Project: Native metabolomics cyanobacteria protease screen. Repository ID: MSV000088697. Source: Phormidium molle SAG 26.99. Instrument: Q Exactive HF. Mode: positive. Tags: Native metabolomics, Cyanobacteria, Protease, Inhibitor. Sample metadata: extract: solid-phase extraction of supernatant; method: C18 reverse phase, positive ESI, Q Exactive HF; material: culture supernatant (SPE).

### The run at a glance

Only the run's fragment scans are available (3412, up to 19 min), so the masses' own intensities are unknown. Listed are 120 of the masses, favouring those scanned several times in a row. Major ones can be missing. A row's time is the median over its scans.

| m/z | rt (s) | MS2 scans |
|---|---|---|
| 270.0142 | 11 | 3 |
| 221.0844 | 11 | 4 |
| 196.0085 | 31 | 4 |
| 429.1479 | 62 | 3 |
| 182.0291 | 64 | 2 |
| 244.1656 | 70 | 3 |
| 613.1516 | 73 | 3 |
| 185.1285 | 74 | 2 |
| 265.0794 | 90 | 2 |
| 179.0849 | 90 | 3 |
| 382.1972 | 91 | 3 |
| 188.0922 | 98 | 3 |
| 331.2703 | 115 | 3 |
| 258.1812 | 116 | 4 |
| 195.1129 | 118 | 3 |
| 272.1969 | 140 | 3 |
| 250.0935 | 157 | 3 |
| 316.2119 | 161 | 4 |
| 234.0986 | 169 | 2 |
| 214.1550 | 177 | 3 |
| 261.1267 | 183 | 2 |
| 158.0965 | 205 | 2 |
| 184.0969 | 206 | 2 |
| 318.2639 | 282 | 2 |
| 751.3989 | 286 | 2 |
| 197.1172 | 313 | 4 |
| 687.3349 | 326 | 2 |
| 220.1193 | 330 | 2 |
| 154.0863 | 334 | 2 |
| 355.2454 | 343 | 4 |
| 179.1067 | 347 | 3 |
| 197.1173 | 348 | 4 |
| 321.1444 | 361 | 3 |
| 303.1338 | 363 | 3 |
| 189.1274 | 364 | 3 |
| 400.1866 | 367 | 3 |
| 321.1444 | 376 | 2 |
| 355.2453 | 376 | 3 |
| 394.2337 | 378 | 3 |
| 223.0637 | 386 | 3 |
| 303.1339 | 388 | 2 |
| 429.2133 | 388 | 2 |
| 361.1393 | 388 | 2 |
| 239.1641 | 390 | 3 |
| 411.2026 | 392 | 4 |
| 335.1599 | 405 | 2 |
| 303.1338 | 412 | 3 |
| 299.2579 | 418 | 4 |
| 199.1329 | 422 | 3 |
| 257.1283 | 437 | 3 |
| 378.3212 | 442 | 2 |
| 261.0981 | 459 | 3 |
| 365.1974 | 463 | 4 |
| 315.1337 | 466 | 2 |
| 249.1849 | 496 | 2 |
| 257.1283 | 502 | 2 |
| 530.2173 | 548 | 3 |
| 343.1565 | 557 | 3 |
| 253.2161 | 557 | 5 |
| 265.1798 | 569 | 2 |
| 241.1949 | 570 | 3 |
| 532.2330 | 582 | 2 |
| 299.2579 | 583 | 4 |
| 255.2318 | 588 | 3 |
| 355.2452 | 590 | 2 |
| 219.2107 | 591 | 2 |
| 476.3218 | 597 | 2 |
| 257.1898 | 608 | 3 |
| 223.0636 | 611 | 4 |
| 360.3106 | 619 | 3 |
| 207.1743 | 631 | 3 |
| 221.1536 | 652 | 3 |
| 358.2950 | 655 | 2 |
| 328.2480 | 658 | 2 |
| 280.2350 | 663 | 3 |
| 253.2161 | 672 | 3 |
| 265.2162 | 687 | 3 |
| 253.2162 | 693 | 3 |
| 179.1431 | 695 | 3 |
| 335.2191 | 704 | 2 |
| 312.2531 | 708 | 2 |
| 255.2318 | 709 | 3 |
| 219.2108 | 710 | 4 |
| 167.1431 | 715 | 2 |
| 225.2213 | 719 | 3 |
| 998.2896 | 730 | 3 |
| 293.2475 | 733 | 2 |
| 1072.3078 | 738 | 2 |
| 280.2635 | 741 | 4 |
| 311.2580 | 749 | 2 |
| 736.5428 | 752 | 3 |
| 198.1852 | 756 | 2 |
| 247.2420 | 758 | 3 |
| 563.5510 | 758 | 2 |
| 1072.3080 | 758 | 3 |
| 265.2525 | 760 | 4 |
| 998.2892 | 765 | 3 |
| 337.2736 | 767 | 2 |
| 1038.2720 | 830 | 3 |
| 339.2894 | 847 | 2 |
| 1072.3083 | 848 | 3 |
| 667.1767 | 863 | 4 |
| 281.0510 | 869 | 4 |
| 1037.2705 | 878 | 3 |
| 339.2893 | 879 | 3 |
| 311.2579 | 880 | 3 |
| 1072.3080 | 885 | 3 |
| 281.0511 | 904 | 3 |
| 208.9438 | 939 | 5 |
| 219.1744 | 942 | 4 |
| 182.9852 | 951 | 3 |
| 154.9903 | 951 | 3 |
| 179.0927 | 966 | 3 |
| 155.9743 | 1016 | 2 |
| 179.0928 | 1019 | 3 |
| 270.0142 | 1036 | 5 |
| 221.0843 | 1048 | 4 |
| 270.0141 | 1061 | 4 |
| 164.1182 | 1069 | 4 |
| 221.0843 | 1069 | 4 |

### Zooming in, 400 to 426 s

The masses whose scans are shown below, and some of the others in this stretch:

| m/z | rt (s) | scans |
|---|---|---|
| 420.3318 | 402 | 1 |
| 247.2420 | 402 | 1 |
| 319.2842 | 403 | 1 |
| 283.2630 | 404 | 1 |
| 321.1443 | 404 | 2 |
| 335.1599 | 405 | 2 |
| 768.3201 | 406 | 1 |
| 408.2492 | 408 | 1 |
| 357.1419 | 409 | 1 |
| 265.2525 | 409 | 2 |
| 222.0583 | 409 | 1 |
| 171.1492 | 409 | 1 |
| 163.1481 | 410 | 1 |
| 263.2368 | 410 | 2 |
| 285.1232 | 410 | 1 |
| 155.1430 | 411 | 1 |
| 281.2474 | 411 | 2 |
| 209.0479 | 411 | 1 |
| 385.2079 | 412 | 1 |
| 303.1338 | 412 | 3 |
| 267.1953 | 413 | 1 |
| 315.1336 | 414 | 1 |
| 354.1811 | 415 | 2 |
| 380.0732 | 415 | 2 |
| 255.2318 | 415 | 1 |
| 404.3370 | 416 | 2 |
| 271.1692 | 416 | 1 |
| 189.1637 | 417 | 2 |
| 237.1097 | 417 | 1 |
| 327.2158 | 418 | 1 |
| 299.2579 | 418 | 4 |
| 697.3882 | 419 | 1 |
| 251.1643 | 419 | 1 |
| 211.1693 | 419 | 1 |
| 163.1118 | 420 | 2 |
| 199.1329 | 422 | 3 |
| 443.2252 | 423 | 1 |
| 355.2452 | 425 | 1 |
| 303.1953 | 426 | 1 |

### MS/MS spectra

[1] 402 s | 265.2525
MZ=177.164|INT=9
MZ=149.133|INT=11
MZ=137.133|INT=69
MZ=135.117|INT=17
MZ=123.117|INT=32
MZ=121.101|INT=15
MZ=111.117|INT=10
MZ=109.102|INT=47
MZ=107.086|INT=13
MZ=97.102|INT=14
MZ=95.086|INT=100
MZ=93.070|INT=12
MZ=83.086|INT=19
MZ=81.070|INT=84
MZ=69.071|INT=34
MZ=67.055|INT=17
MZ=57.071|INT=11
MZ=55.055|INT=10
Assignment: Composition C18H33O+; not identified further. (p = 1.00).
Annotated peaks:
  55.055 C4H7+
  57.071 C4H9+
  67.055 C5H7+
  69.071 C5H9+
  81.070 C6H9+
  83.086 C6H11+
  93.070 C7H9+
  95.086 C7H11+
  97.102 C7H13+
  107.086 C8H11+
  109.102 C8H13+
  111.117 C8H15+
  121.101 C9H13+
  123.117 C9H15+
  135.117 C10H15+
  137.133 C10H17+
  149.133 C11H17+
  177.164 C13H21+ (loss of C5H12O)

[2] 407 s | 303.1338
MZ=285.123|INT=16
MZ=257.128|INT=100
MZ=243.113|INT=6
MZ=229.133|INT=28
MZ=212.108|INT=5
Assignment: C16H19N2O4+; most likely C16H18N2O4 as [M+H]+. No structure assigned. (p = 0.92).
Annotated peaks:
  212.108 C14H14NO+ (loss of C2H5NO3)
  229.133 C14H17N2O+ (loss of C2H2O3)
  243.113 C14H15N2O2+ (loss of C2H4O2)
  257.128 C15H17N2O2+ (loss of CH2O2)
  285.123 C16H17N2O3+ (loss of H2O)
Ranked candidates for C16H18N2O4 [M+H]+:
  C=CC1=C(C)C(=CC2=C(C)C(CCC(=O)O)C(=O)N2)NC1=O 10%
  CCC1=C(C)C(=O)NC1=CC1=NC(=O)C(CCC(=O)O)=C1C (in silico) 7%
  none of these 83%

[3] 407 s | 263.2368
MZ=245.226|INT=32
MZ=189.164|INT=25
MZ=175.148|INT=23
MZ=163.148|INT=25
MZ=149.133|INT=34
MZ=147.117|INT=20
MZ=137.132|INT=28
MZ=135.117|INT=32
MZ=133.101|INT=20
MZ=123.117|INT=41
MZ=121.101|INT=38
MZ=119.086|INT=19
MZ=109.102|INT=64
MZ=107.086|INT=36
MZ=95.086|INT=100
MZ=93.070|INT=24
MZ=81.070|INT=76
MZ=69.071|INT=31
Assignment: Composition C18H31O+; not identified further. (p = 0.99).
Annotated peaks:
  69.071 C5H9+
  81.070 C6H9+
  93.070 C7H9+
  95.086 C7H11+
  107.086 C8H11+
  109.102 C8H13+
  119.086 C9H11+
  121.101 C9H13+
  123.117 C9H15+
  133.101 C10H13+
  135.117 C10H15+
  137.132 C10H17+
  147.117 C11H15+
  149.133 C11H17+
  163.148 C12H19+
  175.148 C13H19+ (loss of C5H12O)
  189.164 C14H21+ (loss of C4H10O)
  245.226 C18H29+ (loss of H2O)

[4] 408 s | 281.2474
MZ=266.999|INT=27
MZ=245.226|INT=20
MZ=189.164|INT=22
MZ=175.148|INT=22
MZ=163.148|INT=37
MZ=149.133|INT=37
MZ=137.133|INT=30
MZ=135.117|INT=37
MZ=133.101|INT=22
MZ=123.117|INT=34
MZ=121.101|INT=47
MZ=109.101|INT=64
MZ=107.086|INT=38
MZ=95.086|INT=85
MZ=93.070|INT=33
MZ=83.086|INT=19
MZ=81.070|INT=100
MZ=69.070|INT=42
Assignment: Composition C18H33O2+; not identified further. (p = 1.00).
Annotated peaks:
  69.070 C5H9+
  81.070 C6H9+
  83.086 C6H11+
  93.070 C7H9+
  95.086 C7H11+
  107.086 C8H11+
  109.101 C8H13+
  121.101 C9H13+
  123.117 C9H15+
  133.101 C10H13+
  135.117 C10H15+
  137.133 C10H17+
  149.133 C11H17+
  163.148 C12H19+
  245.226 C18H29+ (loss of 2 H2O)

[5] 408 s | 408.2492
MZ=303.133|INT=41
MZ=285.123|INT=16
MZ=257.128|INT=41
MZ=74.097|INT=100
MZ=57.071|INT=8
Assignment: Tentative composition C21H34N3O5+. Another ion of the same compound would help confirm this. (p = 0.76).
Annotated peaks:
  57.071 C4H9+
  74.097 C4H12N+

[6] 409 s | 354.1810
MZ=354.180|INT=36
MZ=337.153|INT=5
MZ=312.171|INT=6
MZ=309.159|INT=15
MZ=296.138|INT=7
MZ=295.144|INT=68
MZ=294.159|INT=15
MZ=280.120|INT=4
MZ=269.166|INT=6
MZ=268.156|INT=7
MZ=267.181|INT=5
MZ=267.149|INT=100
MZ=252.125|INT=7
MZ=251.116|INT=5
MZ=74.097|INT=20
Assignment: Tentative composition C20H24N3O3+. (p = 0.67).
Annotated peaks:
  74.097 C4H12N+
  267.149 C17H19N2O+ (loss of C3H5NO2)
  269.166 C17H21N2O+ (loss of C3H3NO2)
  295.144 C18H19N2O2+ (loss of C2H5NO)
  312.171 C18H22N3O2+ (loss of C2H2O)
  354.180 precursor

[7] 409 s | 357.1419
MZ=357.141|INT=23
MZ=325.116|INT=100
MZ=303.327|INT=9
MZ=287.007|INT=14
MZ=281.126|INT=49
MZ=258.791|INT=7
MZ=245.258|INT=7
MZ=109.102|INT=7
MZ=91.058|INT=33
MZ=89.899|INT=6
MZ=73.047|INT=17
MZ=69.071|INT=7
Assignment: C17H22N2NaO5+; most likely C17H22N2O5 as [M+Na]+. No structure assigned. Another ion of the same compound would help confirm this. (p = 0.78).
Annotated peaks:
  69.071 C5H9+
  109.102 C8H13+
  281.126 C15H18N2NaO2+ (loss of C2H4O3)
  325.116 C16H18N2NaO4+ (loss of CH4O)
  357.141 precursor

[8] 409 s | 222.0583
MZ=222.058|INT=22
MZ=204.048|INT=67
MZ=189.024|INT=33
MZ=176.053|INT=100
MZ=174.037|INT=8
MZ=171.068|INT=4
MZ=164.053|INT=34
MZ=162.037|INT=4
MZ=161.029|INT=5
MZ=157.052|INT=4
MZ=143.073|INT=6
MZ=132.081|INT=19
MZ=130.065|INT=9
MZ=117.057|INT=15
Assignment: C11H12NO2S+; most likely C11H11NO2S as [M+H]+. No structure assigned. (p = 0.99). Class: Indoles and derivatives.
Annotated peaks:
  117.057 C8H7N+•
  130.065 C9H8N+ (loss of C2H4O2S)
  132.081 C9H10N+ (loss of C2H2O2S)
  162.037 C9H8NS+ (loss of C2H4O2)
  164.053 C9H10NS+ (loss of C2H2O2)
  174.037 C10H8NS+ (loss of CH4O2)
  176.053 C10H10NS+ (loss of CH2O2)
  189.024 C10H7NOS+•
  204.048 C11H10NOS+ (loss of H2O)
  222.058 precursor
Ranked candidates for C11H11NO2S [M+H]+:
  CSc1[nH]c2ccccc2c1C(=O)CO (in silico) 17%
  none of these 83%

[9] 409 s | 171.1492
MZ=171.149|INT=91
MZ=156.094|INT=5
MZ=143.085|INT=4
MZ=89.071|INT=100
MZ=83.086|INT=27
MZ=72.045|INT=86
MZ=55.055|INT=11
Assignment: C9H19N2O+; most likely C9H18N2O as [M+H]+. No structure assigned. (p = 0.90).
Annotated peaks:
  55.055 C4H7+
  72.045 C3H6NO+ (loss of C6H13N)
  83.086 C6H11+ (loss of C3H8N2O)
  89.071 C3H9N2O+ (loss of C6H10)
  171.149 precursor
Ranked candidates for C9H18N2O [M+H]+:
  3-Cyclohexyl-1,1-dimethylurea, CN(C)C(=O)NC1CCCCC1 28%
  none of these 72%

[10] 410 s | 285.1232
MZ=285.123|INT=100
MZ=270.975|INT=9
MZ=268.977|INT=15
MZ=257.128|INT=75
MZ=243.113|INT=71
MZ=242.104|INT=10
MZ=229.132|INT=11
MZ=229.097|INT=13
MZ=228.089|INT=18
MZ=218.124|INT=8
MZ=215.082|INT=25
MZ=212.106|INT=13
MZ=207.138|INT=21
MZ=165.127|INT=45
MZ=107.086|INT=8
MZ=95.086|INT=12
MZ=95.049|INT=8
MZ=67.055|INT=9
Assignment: Comes out with scan 2, and the two masses fit one molecule, C16H18N2O4, as [M+H]+ there and [M+H-H2O]+ here. The ion is then C16H17N2O3+.
Annotated peaks:
  67.055 C5H7+
  95.049 C6H7O+
  95.086 C7H11+
  107.086 C8H11+
  215.082 C12H11N2O2+ (loss of C4H6O)
  243.113 C14H15N2O2+ (loss of C2H2O)
  257.128 C15H17N2O2+ (loss of CO)
  285.123 precursor
Ranked candidates for C16H16N2O3 [M+H]+:
  CCCc1cc(=O)[nH]c2c1C(=O)C1=C(NC=CC1C)C2=O 6%
  CCC1=C(C)C(=O)n2c1cc1c(C)c(C=O)c(C)n1c2=O 4%
  none of these 90%

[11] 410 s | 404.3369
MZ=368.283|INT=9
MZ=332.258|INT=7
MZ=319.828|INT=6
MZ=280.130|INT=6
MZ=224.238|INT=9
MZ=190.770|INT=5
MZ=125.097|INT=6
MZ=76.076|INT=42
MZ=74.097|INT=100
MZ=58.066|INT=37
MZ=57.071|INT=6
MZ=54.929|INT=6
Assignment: Tentative composition C22H46NO5+. (p = 0.71).
Annotated peaks:
  57.071 C4H9+
  58.066 C3H8N+
  74.097 C4H12N+
  76.076 C3H10NO+
  125.097 C8H13O+
  224.238 C15H30N+

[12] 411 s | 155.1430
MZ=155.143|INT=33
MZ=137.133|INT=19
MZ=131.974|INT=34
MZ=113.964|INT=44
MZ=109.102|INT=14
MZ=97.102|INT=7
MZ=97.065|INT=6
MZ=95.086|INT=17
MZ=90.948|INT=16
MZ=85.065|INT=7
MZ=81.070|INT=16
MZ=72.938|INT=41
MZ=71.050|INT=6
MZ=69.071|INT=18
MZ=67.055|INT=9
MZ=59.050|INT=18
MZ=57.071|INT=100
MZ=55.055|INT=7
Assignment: C10H19O+; most likely C10H18O as [M+H]+. No structure assigned. (p = 0.94).
Annotated peaks:
  55.055 C4H7+
  57.071 C4H9+ (loss of C6H10O)
  59.050 C3H7O+ (loss of C7H12)
  67.055 C5H7+ (loss of C5H12O)
  69.071 C5H9+ (loss of C5H10O)
  71.050 C4H7O+ (loss of C6H12)
  81.070 C6H9+ (loss of C4H10O)
  85.065 C5H9O+ (loss of C5H10)
  95.086 C7H11+ (loss of C3H8O)
  97.065 C6H9O+ (loss of C4H10)
  97.102 C7H13+ (loss of C3H6O)
  109.102 C8H13+ (loss of C2H6O)
  137.133 C10H17+ (loss of H2O)
  155.143 precursor

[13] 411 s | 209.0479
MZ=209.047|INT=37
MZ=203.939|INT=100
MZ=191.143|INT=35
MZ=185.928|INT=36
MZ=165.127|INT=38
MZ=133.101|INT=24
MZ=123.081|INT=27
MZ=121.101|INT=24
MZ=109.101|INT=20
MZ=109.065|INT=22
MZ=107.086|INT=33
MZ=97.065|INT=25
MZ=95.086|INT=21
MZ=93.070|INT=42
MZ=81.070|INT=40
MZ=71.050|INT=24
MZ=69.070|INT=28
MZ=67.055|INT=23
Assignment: Likely inorganic or metal-containing ion. This scan alone may not settle the call. (p = 0.78)

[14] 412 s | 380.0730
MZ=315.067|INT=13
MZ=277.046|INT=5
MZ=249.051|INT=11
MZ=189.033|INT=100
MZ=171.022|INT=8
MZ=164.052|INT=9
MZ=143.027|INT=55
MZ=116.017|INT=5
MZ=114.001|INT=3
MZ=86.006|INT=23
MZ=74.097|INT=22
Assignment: Candidate ion formulas, none certain: C16H18N3O4S2+, score 0.83. If right, neutral C16H17N3O4S2, [M+H]+. If C16H18N3O4S2+: fragment formulas: 249.051 C12H13N2S2+, 143.027 C5H7N2OS+, 116.017 C4H6NOS+, 86.006 C3H4NS+, 74.097 C4H12N+. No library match.

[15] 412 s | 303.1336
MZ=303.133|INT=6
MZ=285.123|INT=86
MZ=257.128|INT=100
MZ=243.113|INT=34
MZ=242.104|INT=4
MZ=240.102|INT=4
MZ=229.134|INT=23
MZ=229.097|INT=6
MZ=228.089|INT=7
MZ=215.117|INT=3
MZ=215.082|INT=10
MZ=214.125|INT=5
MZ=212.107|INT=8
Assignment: C16H19N2O4+; most likely C16H18N2O4 as [M+H]+. No structure assigned. (p = 0.96).
Annotated peaks:
  212.107 C14H14NO+ (loss of C2H5NO3)
  215.082 C12H11N2O2+ (loss of C4H8O2)
  229.097 C13H13N2O2+ (loss of C3H6O2)
  229.134 C14H17N2O+ (loss of C2H2O3)
  243.113 C14H15N2O2+ (loss of C2H4O2)
  257.128 C15H17N2O2+ (loss of CH2O2)
  285.123 C16H17N2O3+ (loss of H2O)
  303.133 precursor
Ranked candidates for C16H18N2O4 [M+H]+:
  C=CC1=C(C)C(=CC2=C(C)C(CCC(=O)O)C(=O)N2)NC1=O 22%
  C=CC1=C(C)C(=O)NC1=CC1=C(C)C(CCC(=O)O)C(=O)N1 22%
  none of these 56%

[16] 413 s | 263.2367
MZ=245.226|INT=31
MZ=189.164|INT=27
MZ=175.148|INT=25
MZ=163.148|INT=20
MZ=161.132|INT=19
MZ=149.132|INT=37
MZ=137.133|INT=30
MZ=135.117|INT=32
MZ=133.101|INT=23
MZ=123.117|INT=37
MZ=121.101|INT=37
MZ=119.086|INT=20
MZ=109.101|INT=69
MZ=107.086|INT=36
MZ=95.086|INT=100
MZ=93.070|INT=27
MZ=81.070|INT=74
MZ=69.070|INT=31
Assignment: Composition C18H31O+; not identified further. (p = 1.00).
Annotated peaks:
  69.070 C5H9+
  81.070 C6H9+
  93.070 C7H9+
  95.086 C7H11+
  107.086 C8H11+
  109.101 C8H13+
  119.086 C9H11+
  121.101 C9H13+
  123.117 C9H15+
  133.101 C10H13+
  135.117 C10H15+
  137.133 C10H17+
  149.132 C11H17+
  161.132 C12H17+
  163.148 C12H19+
  175.148 C13H19+ (loss of C5H12O)
  189.164 C14H21+ (loss of C4H10O)
  245.226 C18H29+ (loss of H2O)

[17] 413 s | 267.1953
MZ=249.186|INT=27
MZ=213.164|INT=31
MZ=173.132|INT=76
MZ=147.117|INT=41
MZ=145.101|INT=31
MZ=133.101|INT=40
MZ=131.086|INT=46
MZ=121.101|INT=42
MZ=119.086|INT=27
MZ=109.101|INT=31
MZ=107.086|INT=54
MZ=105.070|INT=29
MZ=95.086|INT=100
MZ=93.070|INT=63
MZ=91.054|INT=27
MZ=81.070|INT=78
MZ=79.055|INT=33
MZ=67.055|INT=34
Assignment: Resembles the [M+H-H2O]+ spectrum of FA 18:2;O3 (m/z 311.2217); the precursor differs by -C2H4O. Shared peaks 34, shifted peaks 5. Ion formula C16H27O3+. Treat the relationship as a lead only.
Annotated peaks:
  67.055 C5H7+
  79.055 C6H7+
  81.070 C6H9+
  91.054 C7H7+
  93.070 C7H9+
  95.086 C7H11+
  105.070 C8H9+
  107.086 C8H11+
  109.101 C8H13+
  119.086 C9H11+
  121.101 C9H13+
  131.086 C10H11+
  133.101 C10H13+
  145.101 C11H13+
  147.117 C11H15+
  173.132 C13H17+
  213.164 C16H21+ (loss of 3 H2O)
  249.186 C16H25O2+ (loss of H2O)

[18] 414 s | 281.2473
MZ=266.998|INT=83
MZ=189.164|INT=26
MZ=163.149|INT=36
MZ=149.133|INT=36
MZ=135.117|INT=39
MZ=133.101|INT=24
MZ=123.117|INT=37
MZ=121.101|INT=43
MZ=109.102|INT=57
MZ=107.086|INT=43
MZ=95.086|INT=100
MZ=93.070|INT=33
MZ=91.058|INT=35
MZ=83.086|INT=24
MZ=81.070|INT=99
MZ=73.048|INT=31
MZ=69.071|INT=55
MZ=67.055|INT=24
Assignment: Composition C18H33O2+; not identified further. (p = 1.00).
Annotated peaks:
  67.055 C5H7+
  69.071 C5H9+
  81.070 C6H9+
  83.086 C6H11+
  93.070 C7H9+
  95.086 C7H11+
  107.086 C8H11+
  109.102 C8H13+
  121.101 C9H13+
  123.117 C9H15+
  133.101 C10H13+
  135.117 C10H15+
  149.133 C11H17+
  163.149 C12H19+

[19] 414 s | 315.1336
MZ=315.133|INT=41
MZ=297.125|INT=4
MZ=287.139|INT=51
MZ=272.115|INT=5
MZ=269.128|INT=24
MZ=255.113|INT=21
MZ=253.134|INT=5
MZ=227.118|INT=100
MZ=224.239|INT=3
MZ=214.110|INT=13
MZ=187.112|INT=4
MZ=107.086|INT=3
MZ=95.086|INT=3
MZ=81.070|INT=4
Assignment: C17H19N2O4+; most likely C17H18N2O4 as [M+H]+. No structure assigned. (p = 0.91).
Annotated peaks:
  81.070 C6H9+
  227.118 C14H15N2O+ (loss of C3H4O3)
  253.134 C16H17N2O+ (loss of CH2O3)
  255.113 C15H15N2O2+ (loss of C2H4O2)
  287.139 C16H19N2O3+ (loss of CO)
  297.125 C17H17N2O3+ (loss of H2O)
  315.133 precursor
Ranked candidates for C17H18N2O4 [M+H]+:
  C=CC1=C(C)C(=O)NC1=Cc1[nH]c(C=O)c(CCC(=O)O)c1C 18%
  C=CC1=C(C)C(=Cc2[nH]c(C=O)c(CCC(=O)O)c2C)NC1=O 9%
  none of these 73%

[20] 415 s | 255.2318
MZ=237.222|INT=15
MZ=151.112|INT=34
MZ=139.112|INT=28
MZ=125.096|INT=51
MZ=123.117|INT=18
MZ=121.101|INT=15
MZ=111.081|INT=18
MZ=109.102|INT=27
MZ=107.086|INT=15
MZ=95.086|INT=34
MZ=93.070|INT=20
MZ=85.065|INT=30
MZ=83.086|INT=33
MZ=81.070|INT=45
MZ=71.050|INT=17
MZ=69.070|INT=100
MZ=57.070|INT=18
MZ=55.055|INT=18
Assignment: Composition C16H31O2+; not identified further. (p = 1.00). Class: Fatty Acyls.
Annotated peaks:
  55.055 C4H7+
  57.070 C4H9+
  69.070 C5H9+
  71.050 C4H7O+
  81.070 C6H9+
  83.086 C6H11+
  85.065 C5H9O+
  93.070 C7H9+
  95.086 C7H11+
  107.086 C8H11+
  109.102 C8H13+
  111.081 C7H11O+
  121.101 C9H13+
  123.117 C9H15+
  125.096 C8H13O+
  139.112 C9H15O+
  237.222 C16H29O+ (loss of H2O)

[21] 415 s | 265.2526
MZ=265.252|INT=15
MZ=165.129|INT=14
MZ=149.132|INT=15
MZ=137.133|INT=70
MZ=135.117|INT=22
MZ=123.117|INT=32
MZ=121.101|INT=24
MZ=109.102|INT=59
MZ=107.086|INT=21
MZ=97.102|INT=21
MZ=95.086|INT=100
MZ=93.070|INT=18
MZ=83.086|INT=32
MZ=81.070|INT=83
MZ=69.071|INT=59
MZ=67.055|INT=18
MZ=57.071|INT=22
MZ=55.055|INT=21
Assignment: Composition C18H33O+; not identified further. (p = 1.00).
Annotated peaks:
  55.055 C4H7+
  57.071 C4H9+
  67.055 C5H7+
  69.071 C5H9+
  81.070 C6H9+
  83.086 C6H11+
  93.070 C7H9+
  95.086 C7H11+
  97.102 C7H13+
  107.086 C8H11+
  109.102 C8H13+
  121.101 C9H13+
  123.117 C9H15+
  135.117 C10H15+
  137.133 C10H17+
  149.132 C11H17+
  165.129 C11H17O+
  265.252 precursor

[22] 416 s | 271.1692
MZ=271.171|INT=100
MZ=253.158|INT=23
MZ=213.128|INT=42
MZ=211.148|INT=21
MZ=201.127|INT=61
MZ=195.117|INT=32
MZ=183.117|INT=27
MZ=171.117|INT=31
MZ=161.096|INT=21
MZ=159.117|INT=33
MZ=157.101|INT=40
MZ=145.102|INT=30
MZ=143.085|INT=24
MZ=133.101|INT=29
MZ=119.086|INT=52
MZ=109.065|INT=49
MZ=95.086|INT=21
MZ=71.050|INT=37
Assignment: Composition C18H23O2+; not identified further. (p = 0.99).
Annotated peaks:
  71.050 C4H7O+
  95.086 C7H11+
  109.065 C7H9O+
  119.086 C9H11+
  133.101 C10H13+
  143.085 C11H11+
  145.102 C11H13+
  157.101 C12H13+
  159.117 C12H15+
  161.096 C11H13O+
  171.117 C13H15+
  183.117 C14H15+ (loss of C4H8O2)
  195.117 C15H15+ (loss of C3H8O2)
  201.127 C14H17O+ (loss of C4H6O)
  211.148 C16H19+ (loss of C2H4O2)
  213.128 C15H17O+ (loss of C3H6O)
  271.171 precursor

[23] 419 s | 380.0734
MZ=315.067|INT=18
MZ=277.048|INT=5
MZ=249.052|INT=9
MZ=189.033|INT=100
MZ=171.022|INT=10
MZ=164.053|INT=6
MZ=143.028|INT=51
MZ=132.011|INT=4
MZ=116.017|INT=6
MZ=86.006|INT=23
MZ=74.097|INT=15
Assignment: Candidate ion formulas, none certain: C16H18N3O4S2+, score 0.85. If right, neutral C16H17N3O4S2, [M+H]+. If C16H18N3O4S2+: assigned ions: 277.048 C13H13N2OS2+, 249.052 C12H13N2S2+, 189.033 C6H9N2O3S+, 171.022 C6H7N2O2S+, 164.053 C9H10NS+, 143.028 C5H7N2OS+, 116.017 C4H6NOS+, 86.006 C3H4NS+, 74.097 C4H12N+. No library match.

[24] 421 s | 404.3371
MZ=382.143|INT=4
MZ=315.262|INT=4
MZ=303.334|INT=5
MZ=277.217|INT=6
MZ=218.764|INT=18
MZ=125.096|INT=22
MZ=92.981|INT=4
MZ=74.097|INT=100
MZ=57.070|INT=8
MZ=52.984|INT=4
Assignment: Tentative composition C22H46NO5+. (p = 0.76).
Annotated peaks:
  57.070 C4H9+
  74.097 C4H12N+
  125.096 C8H13O+

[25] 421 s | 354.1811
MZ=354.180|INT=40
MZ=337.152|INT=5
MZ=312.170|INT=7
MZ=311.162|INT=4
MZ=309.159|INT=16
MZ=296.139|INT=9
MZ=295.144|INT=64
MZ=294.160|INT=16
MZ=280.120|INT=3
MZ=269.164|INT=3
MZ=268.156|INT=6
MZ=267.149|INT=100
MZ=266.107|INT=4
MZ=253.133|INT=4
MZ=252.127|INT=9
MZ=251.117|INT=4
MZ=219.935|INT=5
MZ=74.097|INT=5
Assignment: Tentative composition C20H24N3O3+. (p = 0.67).
Annotated peaks:
  74.097 C4H12N+
  267.149 C17H19N2O+ (loss of C3H5NO2)
  294.160 C18H20N3O+ (loss of C2H4O2)
  295.144 C18H19N2O2+ (loss of C2H5NO)
  296.139 C17H18N3O2+ (loss of C3H6O)
  354.180 precursor

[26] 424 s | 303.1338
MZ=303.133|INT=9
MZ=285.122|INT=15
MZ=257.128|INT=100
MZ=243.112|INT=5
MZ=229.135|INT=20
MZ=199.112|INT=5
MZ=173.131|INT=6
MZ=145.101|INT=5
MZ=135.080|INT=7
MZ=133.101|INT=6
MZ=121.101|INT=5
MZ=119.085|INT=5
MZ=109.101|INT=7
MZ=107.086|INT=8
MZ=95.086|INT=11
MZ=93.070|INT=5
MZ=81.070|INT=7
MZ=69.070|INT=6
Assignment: C16H19N2O4+; most likely C16H18N2O4 as [M+H]+. No structure assigned. (p = 0.88).
Annotated peaks:
  69.070 C5H9+
  81.070 C6H9+
  93.070 C7H9+
  95.086 C7H11+
  107.086 C8H11+
  109.101 C8H13+
  119.085 C9H11+
  121.101 C9H13+
  133.101 C10H13+
  135.080 C9H11O+
  145.101 C11H13+
  199.112 C14H15O+
  229.135 C14H17N2O+ (loss of C2H2O3)
  257.128 C15H17N2O2+ (loss of CH2O2)
  303.133 precursor
Ranked candidates for C16H18N2O4 [M+H]+:
  C=CC1=C(C)C(=CC2=C(C)C(CCC(=O)O)C(=O)N2)NC1=O 10%
  C=CC1=C(C)C(=O)NC1=CC1=C(C)C(CCC(=O)O)C(=O)N1 5%
  none of these 85%

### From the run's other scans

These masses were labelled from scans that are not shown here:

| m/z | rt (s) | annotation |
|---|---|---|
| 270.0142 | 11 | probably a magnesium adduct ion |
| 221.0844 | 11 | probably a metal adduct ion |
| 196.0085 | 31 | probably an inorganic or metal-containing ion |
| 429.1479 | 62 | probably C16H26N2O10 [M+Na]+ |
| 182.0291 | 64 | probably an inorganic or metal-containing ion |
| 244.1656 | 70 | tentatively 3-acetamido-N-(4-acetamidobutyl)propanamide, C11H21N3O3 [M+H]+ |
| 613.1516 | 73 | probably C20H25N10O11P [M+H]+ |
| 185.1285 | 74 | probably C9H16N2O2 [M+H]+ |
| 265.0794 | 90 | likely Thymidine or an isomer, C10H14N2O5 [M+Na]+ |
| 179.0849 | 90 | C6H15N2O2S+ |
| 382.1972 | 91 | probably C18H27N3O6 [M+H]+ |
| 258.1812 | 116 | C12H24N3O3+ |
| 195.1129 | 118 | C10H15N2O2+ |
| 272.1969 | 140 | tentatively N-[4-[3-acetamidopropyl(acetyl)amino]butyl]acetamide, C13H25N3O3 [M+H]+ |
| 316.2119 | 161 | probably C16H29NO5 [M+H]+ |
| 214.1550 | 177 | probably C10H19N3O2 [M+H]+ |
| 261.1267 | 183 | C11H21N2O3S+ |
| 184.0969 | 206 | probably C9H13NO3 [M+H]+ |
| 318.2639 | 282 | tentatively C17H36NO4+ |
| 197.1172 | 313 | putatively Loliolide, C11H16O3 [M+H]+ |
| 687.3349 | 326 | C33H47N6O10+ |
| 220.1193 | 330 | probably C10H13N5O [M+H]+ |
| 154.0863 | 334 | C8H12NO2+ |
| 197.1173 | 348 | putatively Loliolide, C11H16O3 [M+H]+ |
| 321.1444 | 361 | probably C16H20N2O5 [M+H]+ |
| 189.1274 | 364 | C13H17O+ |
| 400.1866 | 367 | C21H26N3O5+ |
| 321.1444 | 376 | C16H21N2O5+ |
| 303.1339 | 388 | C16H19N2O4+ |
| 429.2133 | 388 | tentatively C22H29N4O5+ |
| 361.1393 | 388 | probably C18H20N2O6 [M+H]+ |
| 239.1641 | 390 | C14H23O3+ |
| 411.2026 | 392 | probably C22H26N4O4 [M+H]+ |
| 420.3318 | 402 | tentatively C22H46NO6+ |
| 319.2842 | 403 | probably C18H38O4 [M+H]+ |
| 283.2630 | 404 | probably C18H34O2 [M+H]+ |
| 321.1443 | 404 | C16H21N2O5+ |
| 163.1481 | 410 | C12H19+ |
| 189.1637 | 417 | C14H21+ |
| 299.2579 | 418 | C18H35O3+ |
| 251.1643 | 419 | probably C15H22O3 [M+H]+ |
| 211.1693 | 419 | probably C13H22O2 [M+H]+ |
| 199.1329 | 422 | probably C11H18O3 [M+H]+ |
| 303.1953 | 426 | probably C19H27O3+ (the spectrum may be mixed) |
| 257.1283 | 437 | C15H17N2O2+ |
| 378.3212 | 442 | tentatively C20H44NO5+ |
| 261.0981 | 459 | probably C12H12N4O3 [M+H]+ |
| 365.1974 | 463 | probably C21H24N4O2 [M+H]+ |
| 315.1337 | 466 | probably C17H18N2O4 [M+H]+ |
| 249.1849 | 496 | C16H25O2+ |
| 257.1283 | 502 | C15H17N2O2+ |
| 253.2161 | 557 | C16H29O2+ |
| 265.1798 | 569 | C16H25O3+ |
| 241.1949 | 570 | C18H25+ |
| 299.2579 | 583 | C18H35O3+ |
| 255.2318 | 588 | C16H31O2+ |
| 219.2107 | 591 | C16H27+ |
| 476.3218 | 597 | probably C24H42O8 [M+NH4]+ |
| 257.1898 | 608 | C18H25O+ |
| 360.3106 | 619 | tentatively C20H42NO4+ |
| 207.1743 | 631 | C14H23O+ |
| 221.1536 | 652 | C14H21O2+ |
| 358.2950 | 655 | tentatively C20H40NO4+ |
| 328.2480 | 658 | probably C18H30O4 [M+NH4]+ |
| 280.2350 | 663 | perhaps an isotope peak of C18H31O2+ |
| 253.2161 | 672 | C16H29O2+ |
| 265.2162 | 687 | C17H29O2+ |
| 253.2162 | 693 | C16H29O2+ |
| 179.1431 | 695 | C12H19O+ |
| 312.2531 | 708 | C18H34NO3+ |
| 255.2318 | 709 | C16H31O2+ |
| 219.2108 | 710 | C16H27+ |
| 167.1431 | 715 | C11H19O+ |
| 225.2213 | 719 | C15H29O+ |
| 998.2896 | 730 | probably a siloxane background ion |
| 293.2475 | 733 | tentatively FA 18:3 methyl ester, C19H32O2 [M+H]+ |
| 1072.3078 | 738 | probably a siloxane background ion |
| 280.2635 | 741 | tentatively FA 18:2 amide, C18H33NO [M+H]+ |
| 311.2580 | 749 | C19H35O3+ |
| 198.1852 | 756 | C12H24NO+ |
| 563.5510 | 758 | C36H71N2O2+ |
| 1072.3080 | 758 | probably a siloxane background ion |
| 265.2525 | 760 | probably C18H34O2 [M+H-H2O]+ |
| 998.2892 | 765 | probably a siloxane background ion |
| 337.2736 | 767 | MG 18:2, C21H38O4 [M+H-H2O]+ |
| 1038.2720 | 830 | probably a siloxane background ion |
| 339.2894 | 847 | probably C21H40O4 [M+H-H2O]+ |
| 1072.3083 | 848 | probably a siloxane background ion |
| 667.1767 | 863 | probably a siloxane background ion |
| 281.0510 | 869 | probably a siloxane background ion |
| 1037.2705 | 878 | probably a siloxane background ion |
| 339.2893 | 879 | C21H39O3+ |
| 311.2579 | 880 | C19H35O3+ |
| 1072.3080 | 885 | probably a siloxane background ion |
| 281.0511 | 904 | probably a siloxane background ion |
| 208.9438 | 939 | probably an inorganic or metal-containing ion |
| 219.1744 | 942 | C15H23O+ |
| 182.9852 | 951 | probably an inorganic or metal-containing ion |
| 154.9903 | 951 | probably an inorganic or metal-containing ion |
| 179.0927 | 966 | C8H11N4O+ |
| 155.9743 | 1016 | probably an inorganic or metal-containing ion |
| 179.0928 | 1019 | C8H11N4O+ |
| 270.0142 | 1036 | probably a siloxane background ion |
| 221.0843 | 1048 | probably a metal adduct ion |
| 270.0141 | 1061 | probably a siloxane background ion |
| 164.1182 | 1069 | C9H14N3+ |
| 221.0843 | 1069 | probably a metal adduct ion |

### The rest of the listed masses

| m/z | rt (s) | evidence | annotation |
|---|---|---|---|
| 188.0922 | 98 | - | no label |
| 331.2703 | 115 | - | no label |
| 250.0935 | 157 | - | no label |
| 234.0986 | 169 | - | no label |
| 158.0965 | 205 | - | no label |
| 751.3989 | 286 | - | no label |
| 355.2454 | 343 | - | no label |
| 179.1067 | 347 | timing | probably [M+H-H2O]+ of the molecule that gives 197.1173 (putatively Loliolide) |
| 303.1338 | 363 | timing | probably [M+H-H2O]+ of the molecule that gives 321.1444 (C16H20N2O5) |
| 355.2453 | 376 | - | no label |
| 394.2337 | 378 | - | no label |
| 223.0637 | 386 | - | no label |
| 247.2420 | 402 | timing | probably [M+H-2H2O]+ of the molecule that gives 283.2630 (C18H34O2) |
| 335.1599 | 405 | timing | probably [M+H]+ of the molecule that gives 357.1419 (C17H22N2O5) |
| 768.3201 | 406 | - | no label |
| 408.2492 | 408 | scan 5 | tentatively C21H34N3O5+ |
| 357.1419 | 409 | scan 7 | probably C17H22N2O5 [M+Na]+ |
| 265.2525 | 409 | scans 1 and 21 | C18H33O+ |
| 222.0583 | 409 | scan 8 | probably C11H11NO2S [M+H]+ |
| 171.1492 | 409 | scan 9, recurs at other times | probably C9H18N2O [M+H]+ (perhaps background, or a peak's tail) |
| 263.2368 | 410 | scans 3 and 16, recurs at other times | C18H31O+ (perhaps background, or a peak's tail) |
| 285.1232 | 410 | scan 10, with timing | probably [M+H-H2O]+ of the molecule that gives 303.1338 (C16H18N2O4) |
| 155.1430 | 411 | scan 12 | probably C10H18O [M+H]+ |
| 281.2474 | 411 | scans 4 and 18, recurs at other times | C18H33O2+ (perhaps background, or a peak's tail) |
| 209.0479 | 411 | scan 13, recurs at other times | probably an inorganic or metal-containing ion (perhaps background, or a peak's tail) |
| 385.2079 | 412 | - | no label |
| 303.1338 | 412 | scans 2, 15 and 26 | probably C16H18N2O4 [M+H]+ |
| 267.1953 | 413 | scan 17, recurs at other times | C16H27O3+ (perhaps background, or a peak's tail) |
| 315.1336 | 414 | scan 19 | probably C17H18N2O4 [M+H]+ |
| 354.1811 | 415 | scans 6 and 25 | tentatively C20H24N3O3+ |
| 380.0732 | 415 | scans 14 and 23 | no label |
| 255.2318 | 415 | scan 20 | C16H31O2+ |
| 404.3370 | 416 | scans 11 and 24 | tentatively C22H46NO5+ |
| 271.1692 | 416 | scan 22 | C18H23O2+ |
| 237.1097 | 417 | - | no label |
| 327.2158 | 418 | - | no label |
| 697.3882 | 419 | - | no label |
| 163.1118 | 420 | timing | probably [M+H-2H2O]+ of the molecule that gives 199.1329 (C11H18O3) |
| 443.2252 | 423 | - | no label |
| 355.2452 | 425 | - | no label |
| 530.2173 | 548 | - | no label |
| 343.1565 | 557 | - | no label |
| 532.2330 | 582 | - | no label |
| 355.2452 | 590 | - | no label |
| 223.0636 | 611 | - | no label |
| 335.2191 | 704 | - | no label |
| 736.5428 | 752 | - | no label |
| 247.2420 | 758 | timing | probably [M+H-2H2O]+ of the molecule that gives 265.2525 (C18H34O2) |

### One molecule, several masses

- At 348 s, 2 masses probably come from one molecule, putatively Loliolide (C11H16O3): 197.1173 [M+H]+ and 179.1067 [M+H-H2O]+.
- At 361 s, 2 masses probably come from one molecule, C16H20N2O5: 321.1444 [M+H]+ and 303.1338 [M+H-H2O]+.
- At 404 s, 2 masses probably come from one molecule, C18H34O2: 283.2630 [M+H]+ and 247.2420 [M+H-2H2O]+.
- At 409 s, 2 masses probably come from one molecule, C17H22N2O5: 357.1419 [M+Na]+ and 335.1599 [M+H]+.
- At 412 s, 2 masses probably come from one molecule, C16H18N2O4: 303.1338 [M+H]+ and 285.1232 [M+H-H2O]+.
- At 422 s, 2 masses probably come from one molecule, C11H18O3: 199.1329 [M+H]+ and 163.1118 [M+H-2H2O]+.
- At 760 s, 2 masses probably come from one molecule, C18H34O2: 265.2525 [M+H-H2O]+ and 247.2420 [M+H-2H2O]+.